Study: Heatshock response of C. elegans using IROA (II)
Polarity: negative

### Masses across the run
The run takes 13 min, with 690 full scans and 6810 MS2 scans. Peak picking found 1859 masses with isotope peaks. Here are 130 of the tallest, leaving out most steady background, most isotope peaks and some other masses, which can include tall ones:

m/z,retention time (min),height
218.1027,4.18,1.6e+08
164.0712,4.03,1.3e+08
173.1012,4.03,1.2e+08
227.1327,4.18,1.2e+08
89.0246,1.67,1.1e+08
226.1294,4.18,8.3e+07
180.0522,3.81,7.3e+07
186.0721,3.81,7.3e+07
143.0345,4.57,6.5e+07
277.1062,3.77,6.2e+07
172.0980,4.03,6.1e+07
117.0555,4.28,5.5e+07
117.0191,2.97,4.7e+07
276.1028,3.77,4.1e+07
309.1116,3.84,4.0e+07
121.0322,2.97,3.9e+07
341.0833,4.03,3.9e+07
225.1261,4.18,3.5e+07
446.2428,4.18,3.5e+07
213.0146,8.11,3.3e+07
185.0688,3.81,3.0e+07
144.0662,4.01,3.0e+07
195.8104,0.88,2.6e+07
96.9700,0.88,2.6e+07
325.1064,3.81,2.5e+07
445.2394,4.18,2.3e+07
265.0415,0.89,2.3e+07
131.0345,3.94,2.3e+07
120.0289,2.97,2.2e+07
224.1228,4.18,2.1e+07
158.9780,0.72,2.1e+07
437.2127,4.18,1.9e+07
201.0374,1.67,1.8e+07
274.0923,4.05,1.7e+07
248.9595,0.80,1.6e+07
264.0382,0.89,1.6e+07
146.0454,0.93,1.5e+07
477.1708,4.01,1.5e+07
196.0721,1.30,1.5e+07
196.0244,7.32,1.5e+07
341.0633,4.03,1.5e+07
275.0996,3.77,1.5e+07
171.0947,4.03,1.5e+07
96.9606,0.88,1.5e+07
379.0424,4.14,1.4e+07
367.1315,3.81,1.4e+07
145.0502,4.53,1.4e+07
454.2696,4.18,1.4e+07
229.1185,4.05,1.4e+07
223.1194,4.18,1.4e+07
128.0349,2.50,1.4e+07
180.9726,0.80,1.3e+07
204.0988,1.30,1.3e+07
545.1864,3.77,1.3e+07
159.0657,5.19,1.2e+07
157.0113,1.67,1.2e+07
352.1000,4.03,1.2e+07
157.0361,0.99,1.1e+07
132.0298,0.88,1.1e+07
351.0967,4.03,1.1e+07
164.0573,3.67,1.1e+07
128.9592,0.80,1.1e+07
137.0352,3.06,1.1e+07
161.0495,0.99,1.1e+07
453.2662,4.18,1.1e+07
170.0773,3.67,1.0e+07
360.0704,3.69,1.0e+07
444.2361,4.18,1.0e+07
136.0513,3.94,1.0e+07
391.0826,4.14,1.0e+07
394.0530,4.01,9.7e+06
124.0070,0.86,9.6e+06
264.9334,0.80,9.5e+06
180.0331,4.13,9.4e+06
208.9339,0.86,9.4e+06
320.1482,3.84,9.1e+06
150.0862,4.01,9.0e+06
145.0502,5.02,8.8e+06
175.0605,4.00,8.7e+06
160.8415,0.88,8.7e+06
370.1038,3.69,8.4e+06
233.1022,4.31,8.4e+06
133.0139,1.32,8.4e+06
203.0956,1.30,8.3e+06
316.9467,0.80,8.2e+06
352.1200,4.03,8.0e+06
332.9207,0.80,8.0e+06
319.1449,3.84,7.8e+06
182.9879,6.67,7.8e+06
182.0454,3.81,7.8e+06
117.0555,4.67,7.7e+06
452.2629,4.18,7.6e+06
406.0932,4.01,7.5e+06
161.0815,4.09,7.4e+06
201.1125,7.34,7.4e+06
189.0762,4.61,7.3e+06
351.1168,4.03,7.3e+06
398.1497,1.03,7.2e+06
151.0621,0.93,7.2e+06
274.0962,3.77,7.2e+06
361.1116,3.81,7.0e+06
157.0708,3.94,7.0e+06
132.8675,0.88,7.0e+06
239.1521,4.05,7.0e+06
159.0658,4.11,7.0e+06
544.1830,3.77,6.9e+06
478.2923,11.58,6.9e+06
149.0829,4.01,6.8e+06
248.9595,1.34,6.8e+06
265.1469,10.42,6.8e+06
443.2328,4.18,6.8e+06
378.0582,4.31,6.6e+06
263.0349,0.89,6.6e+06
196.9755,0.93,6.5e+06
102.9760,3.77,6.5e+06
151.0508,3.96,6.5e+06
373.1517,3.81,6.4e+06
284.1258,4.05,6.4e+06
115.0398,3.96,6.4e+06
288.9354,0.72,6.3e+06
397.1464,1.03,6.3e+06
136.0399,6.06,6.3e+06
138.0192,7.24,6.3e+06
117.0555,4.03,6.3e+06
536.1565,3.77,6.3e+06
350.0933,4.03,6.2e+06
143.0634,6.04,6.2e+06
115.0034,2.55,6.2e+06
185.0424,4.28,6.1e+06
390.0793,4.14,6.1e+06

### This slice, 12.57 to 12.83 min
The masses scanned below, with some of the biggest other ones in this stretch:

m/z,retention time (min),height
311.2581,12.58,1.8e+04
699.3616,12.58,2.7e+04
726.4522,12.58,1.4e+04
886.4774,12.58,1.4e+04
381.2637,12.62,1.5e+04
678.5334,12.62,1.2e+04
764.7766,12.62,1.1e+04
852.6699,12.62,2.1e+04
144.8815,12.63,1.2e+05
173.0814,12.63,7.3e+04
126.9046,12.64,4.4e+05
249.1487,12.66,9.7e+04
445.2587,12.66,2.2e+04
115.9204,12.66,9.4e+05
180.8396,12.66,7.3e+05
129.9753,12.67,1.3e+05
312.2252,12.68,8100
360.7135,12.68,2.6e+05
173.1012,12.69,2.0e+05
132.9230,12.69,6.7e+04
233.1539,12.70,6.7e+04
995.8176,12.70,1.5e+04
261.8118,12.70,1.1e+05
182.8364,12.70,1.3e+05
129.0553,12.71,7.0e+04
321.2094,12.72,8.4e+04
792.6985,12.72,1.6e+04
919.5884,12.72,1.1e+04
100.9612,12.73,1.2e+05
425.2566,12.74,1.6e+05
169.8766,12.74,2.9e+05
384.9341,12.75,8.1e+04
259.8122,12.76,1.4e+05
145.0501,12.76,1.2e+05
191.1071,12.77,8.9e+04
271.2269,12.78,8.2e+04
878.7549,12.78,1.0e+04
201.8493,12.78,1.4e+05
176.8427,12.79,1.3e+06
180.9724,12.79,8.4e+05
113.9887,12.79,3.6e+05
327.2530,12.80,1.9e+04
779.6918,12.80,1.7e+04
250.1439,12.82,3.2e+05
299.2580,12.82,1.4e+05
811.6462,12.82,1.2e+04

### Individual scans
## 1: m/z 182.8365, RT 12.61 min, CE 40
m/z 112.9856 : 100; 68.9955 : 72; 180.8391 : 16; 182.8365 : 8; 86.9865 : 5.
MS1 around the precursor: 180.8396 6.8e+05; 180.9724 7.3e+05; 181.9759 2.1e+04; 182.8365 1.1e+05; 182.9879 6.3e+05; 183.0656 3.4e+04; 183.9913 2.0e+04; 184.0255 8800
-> Reads as inorganic or metal-containing ion. Estimated probability 0.80. The spectrum may be mixed.

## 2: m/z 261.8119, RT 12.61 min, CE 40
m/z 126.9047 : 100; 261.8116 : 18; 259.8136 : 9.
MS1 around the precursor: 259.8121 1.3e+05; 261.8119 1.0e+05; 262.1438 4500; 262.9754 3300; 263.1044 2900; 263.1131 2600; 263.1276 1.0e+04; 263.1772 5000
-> Reads as inorganic or metal-containing ion. Estimated probability 0.65.

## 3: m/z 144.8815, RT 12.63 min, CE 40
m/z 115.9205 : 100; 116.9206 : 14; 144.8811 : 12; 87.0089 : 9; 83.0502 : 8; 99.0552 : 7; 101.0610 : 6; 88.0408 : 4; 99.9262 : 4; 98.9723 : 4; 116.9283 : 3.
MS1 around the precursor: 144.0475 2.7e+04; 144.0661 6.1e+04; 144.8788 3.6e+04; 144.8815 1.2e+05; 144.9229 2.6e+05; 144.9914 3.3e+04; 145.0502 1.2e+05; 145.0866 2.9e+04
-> Unassigned. The spectrum may be mixed.

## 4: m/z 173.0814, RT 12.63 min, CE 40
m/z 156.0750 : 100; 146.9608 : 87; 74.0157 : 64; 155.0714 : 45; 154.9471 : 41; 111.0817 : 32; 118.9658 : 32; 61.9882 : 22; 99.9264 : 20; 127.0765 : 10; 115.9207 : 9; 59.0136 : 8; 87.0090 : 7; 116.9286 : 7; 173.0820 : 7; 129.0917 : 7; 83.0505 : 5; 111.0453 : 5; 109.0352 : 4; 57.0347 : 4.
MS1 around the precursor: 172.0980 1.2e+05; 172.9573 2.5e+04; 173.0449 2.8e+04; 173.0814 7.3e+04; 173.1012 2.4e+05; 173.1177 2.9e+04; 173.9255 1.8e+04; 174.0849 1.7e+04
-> The ion is C8H13O4-. Much of the strong signal is not assigned to this ion. The spectrum may be mixed.

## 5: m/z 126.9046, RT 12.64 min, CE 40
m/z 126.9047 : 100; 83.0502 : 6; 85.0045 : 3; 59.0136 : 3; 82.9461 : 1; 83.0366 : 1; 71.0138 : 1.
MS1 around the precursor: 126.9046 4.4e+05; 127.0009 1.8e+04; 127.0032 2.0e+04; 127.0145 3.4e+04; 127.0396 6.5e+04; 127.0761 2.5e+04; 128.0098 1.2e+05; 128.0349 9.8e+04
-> No annotation.

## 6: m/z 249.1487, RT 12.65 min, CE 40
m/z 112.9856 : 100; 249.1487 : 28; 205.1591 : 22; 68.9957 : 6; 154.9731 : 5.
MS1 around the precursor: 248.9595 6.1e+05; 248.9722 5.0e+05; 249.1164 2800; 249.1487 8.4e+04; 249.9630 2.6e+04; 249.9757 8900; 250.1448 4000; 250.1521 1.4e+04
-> Ion C15H21O3-, likely [M-H]- of C15H22O3; structure open. The spectrum may be mixed.

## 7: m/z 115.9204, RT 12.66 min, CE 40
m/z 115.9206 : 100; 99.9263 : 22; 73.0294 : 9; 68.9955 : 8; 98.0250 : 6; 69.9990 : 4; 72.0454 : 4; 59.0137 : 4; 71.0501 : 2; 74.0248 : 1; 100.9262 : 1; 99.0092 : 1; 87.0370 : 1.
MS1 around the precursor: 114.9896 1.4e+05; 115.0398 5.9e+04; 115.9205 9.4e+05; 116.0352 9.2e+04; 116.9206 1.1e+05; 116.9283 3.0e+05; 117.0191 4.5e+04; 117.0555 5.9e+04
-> Unassigned.

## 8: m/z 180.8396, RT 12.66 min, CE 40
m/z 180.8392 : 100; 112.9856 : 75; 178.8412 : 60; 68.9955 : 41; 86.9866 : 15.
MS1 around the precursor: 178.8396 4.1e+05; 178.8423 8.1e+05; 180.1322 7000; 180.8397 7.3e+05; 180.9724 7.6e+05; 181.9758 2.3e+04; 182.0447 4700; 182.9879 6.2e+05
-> Reads as inorganic or metal-containing ion. Estimated probability 0.80. The spectrum may be mixed.

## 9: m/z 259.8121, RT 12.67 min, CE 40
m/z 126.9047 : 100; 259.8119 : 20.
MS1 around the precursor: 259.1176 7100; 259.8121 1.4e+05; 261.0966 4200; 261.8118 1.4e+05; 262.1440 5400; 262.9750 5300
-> Reads as inorganic or metal-containing ion. Estimated probability 0.65.

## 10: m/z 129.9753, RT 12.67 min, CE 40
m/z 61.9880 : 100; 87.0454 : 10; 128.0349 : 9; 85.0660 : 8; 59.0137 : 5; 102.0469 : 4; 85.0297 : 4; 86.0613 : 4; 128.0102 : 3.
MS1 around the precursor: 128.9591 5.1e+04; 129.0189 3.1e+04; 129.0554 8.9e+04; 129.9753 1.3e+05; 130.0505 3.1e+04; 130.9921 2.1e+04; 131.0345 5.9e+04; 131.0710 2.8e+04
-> Not annotated.

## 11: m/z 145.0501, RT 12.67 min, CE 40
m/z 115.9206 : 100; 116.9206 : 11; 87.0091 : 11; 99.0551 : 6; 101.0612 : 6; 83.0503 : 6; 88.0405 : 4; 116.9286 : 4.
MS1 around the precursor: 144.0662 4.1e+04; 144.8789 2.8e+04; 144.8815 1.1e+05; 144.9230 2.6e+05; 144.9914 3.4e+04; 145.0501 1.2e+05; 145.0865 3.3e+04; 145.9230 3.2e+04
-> The ion is C6H9O4-. Much of the strong signal is not assigned to this ion. The spectrum may be mixed.

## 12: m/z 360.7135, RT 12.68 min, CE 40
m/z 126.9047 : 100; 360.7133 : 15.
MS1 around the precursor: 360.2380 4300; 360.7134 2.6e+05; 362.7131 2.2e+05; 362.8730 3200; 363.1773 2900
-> Reads as inorganic or metal-containing ion. Estimated probability 0.65.

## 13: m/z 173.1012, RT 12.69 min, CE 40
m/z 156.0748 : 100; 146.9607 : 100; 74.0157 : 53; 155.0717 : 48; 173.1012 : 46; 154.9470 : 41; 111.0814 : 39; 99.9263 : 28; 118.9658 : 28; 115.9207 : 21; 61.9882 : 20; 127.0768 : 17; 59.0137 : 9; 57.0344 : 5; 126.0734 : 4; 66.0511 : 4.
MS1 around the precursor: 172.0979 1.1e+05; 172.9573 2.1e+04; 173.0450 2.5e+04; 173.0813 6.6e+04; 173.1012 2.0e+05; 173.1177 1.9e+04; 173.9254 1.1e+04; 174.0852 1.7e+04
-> Losses from the precursor: NH3 to 156.0748.

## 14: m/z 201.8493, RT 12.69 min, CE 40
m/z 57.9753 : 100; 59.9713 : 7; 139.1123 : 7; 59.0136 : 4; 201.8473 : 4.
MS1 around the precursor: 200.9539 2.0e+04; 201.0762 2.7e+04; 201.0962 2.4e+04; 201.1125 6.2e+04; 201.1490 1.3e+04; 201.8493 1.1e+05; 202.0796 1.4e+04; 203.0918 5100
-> Reads as inorganic or metal-containing ion. Estimated probability 0.80. The spectrum may be mixed.

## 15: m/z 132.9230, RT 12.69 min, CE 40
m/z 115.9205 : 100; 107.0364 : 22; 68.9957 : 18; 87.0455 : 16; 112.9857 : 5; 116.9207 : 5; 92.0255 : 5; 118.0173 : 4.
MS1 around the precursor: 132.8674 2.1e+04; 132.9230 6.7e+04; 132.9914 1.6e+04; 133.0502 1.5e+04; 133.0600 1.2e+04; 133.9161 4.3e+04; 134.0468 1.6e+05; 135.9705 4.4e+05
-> No annotation.

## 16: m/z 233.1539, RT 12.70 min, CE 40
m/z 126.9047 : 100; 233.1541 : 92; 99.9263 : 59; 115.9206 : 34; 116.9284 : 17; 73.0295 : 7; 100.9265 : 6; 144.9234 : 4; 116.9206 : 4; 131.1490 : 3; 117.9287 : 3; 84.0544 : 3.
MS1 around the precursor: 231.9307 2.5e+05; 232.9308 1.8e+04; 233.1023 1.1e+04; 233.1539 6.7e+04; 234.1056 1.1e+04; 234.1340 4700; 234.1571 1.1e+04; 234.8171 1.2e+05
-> Best ion formula, uncertain: C15H21O2-. Much of the strong signal is not assigned to this ion.

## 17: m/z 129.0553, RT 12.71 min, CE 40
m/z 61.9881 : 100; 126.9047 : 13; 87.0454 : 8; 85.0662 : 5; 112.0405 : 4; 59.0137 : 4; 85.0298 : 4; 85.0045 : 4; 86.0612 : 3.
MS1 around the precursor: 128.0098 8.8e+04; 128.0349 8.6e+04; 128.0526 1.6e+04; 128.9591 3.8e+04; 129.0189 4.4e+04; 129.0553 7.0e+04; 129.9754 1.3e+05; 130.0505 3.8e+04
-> The ion is C6H9O3-. Much of the strong signal is not assigned to this ion. The spectrum may be mixed.

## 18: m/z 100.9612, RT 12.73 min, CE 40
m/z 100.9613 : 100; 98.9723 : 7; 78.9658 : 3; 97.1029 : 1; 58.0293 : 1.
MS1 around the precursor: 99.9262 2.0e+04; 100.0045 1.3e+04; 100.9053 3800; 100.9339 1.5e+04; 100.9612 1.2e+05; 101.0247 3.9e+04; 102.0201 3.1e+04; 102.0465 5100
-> Reads as inorganic or metal-containing ion. Estimated probability 0.65.

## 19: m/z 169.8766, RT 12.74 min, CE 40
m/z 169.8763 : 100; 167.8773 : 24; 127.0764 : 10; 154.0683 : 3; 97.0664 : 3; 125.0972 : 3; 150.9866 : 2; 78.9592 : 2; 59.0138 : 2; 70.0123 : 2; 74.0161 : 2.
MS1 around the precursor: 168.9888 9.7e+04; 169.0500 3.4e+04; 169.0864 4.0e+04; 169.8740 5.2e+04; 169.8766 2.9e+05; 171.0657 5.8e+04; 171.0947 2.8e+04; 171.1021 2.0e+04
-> Unassigned.

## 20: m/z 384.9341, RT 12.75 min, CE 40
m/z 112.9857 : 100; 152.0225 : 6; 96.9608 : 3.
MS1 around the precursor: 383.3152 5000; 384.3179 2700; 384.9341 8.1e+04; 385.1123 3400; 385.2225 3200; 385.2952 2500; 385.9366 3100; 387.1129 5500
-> Reads as salt cluster ion (C6H2O8F6Na3-). This scan alone may not settle the call. Estimated probability 0.82.

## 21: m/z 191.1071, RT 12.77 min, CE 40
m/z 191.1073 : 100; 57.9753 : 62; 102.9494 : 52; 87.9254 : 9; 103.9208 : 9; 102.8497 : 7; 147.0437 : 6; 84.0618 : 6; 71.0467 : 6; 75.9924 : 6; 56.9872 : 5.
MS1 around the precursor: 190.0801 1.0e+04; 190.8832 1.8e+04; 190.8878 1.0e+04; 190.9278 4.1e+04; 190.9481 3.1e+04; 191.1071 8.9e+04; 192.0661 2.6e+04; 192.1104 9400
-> Best ion formula, uncertain: C12H15O2-. Much of the strong signal is not assigned to this ion. The spectrum may be mixed.

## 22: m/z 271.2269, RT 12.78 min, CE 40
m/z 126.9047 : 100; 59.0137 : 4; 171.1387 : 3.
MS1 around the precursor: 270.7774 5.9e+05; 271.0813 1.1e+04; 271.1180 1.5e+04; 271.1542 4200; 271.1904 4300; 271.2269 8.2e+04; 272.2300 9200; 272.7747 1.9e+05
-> Best ion formula, uncertain: C16H31O3-. Much of the strong signal is not assigned to this ion. The spectrum may be mixed.

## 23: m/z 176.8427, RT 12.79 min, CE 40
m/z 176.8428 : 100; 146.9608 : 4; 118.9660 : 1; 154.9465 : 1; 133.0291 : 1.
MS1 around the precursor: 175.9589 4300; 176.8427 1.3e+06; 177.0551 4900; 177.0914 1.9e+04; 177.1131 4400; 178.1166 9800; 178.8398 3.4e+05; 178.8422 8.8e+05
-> Reads as inorganic or metal-containing ion. Estimated probability 0.80.

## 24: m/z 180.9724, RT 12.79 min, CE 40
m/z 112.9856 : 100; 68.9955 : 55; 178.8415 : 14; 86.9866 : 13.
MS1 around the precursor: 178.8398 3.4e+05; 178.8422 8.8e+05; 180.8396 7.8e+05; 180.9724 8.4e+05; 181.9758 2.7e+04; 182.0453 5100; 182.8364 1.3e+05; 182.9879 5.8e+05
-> [M-H+HCOONa]- of C2HF3O2, probably Trifluoroacetic acid, O=C(O)C(F)(F)F. Estimated probability 0.75. Likely class: Carboxylic acids and derivatives. This ion alone may not settle the call.
Assigned peaks: 112.9856 C2F3O2- (CHNaO2 lost) | 86.9866 CHFNaO2- (C2F2O2 lost) | 68.9955 CF3-

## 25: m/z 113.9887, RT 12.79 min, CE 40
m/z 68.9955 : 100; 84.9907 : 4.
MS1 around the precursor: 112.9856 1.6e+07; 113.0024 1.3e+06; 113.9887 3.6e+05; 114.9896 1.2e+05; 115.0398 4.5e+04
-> [M-H]- of C2HF3O2, probably Trifluoroacetic acid, O=C(O)C(F)(F)F. Estimated probability 0.76. Likely class: Carboxylic acids and derivatives. What was isolated is the M+1 isotope of that ion.

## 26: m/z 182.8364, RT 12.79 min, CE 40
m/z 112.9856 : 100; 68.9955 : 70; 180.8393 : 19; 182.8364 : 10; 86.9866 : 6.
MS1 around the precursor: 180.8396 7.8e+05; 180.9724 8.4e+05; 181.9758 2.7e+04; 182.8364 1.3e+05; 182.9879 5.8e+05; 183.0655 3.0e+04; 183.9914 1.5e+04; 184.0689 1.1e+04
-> Reads as inorganic or metal-containing ion. Estimated probability 0.80. The spectrum may be mixed.

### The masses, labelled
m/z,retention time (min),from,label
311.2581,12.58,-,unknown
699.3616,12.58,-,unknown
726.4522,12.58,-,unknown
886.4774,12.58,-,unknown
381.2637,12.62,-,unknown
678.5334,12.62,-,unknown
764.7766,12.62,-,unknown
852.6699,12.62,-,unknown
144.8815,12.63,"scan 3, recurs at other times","unknown (perhaps background, or a peak's tail)"
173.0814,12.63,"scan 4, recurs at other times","probably C8H13O4- (the spectrum may be mixed) (perhaps background, or a peak's tail)"
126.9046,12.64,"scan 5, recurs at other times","unknown (perhaps background, or a peak's tail)"
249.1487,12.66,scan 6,probably C15H22O3 [M-H]- (the spectrum may be mixed)
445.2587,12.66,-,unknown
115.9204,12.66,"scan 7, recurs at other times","unknown (perhaps background, or a peak's tail)"
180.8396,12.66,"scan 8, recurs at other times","probably an inorganic or metal-containing ion (perhaps background, or a peak's tail)"
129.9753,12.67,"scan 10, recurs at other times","unknown (perhaps background, or a peak's tail)"
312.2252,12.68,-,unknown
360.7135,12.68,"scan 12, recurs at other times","probably an inorganic or metal-containing ion (perhaps background, or a peak's tail)"
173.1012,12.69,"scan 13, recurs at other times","unknown (perhaps background, or a peak's tail)"
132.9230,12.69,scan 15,unknown
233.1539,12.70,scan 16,tentatively C15H21O2- (the spectrum may be mixed)
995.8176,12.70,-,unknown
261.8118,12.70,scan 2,probably an inorganic or metal-containing ion
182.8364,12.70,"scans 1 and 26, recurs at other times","probably an inorganic or metal-containing ion (perhaps background, or a peak's tail)"
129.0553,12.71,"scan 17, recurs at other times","probably C6H9O3- (the spectrum may be mixed) (perhaps background, or a peak's tail)"
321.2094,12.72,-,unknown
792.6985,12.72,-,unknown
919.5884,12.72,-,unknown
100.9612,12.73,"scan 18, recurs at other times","probably an inorganic or metal-containing ion (perhaps background, or a peak's tail)"
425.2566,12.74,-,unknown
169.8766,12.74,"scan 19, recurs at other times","unknown (perhaps background, or a peak's tail)"
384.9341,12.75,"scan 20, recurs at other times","probably a salt cluster ion (perhaps background, or a peak's tail)"
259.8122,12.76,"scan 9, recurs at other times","probably an inorganic or metal-containing ion (perhaps background, or a peak's tail)"
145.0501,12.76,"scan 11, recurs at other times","probably C6H9O4- (the spectrum may be mixed) (perhaps background, or a peak's tail)"
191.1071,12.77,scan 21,tentatively C12H15O2- (the spectrum may be mixed)
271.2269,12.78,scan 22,tentatively C16H31O3- (the spectrum may be mixed)
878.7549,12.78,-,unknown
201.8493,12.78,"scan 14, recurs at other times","probably an inorganic or metal-containing ion (perhaps background, or a peak's tail)"
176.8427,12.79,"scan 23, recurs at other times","probably an inorganic or metal-containing ion (perhaps background, or a peak's tail)"
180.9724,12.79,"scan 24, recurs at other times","likely Trifluoroacetic acid, C2HF3O2 [M-H+HCOONa]-, usually a lab contaminant (perhaps background, or a peak's tail)"
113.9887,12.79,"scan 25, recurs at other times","perhaps an isotope peak of C2F3O2- (perhaps background, or a peak's tail)"
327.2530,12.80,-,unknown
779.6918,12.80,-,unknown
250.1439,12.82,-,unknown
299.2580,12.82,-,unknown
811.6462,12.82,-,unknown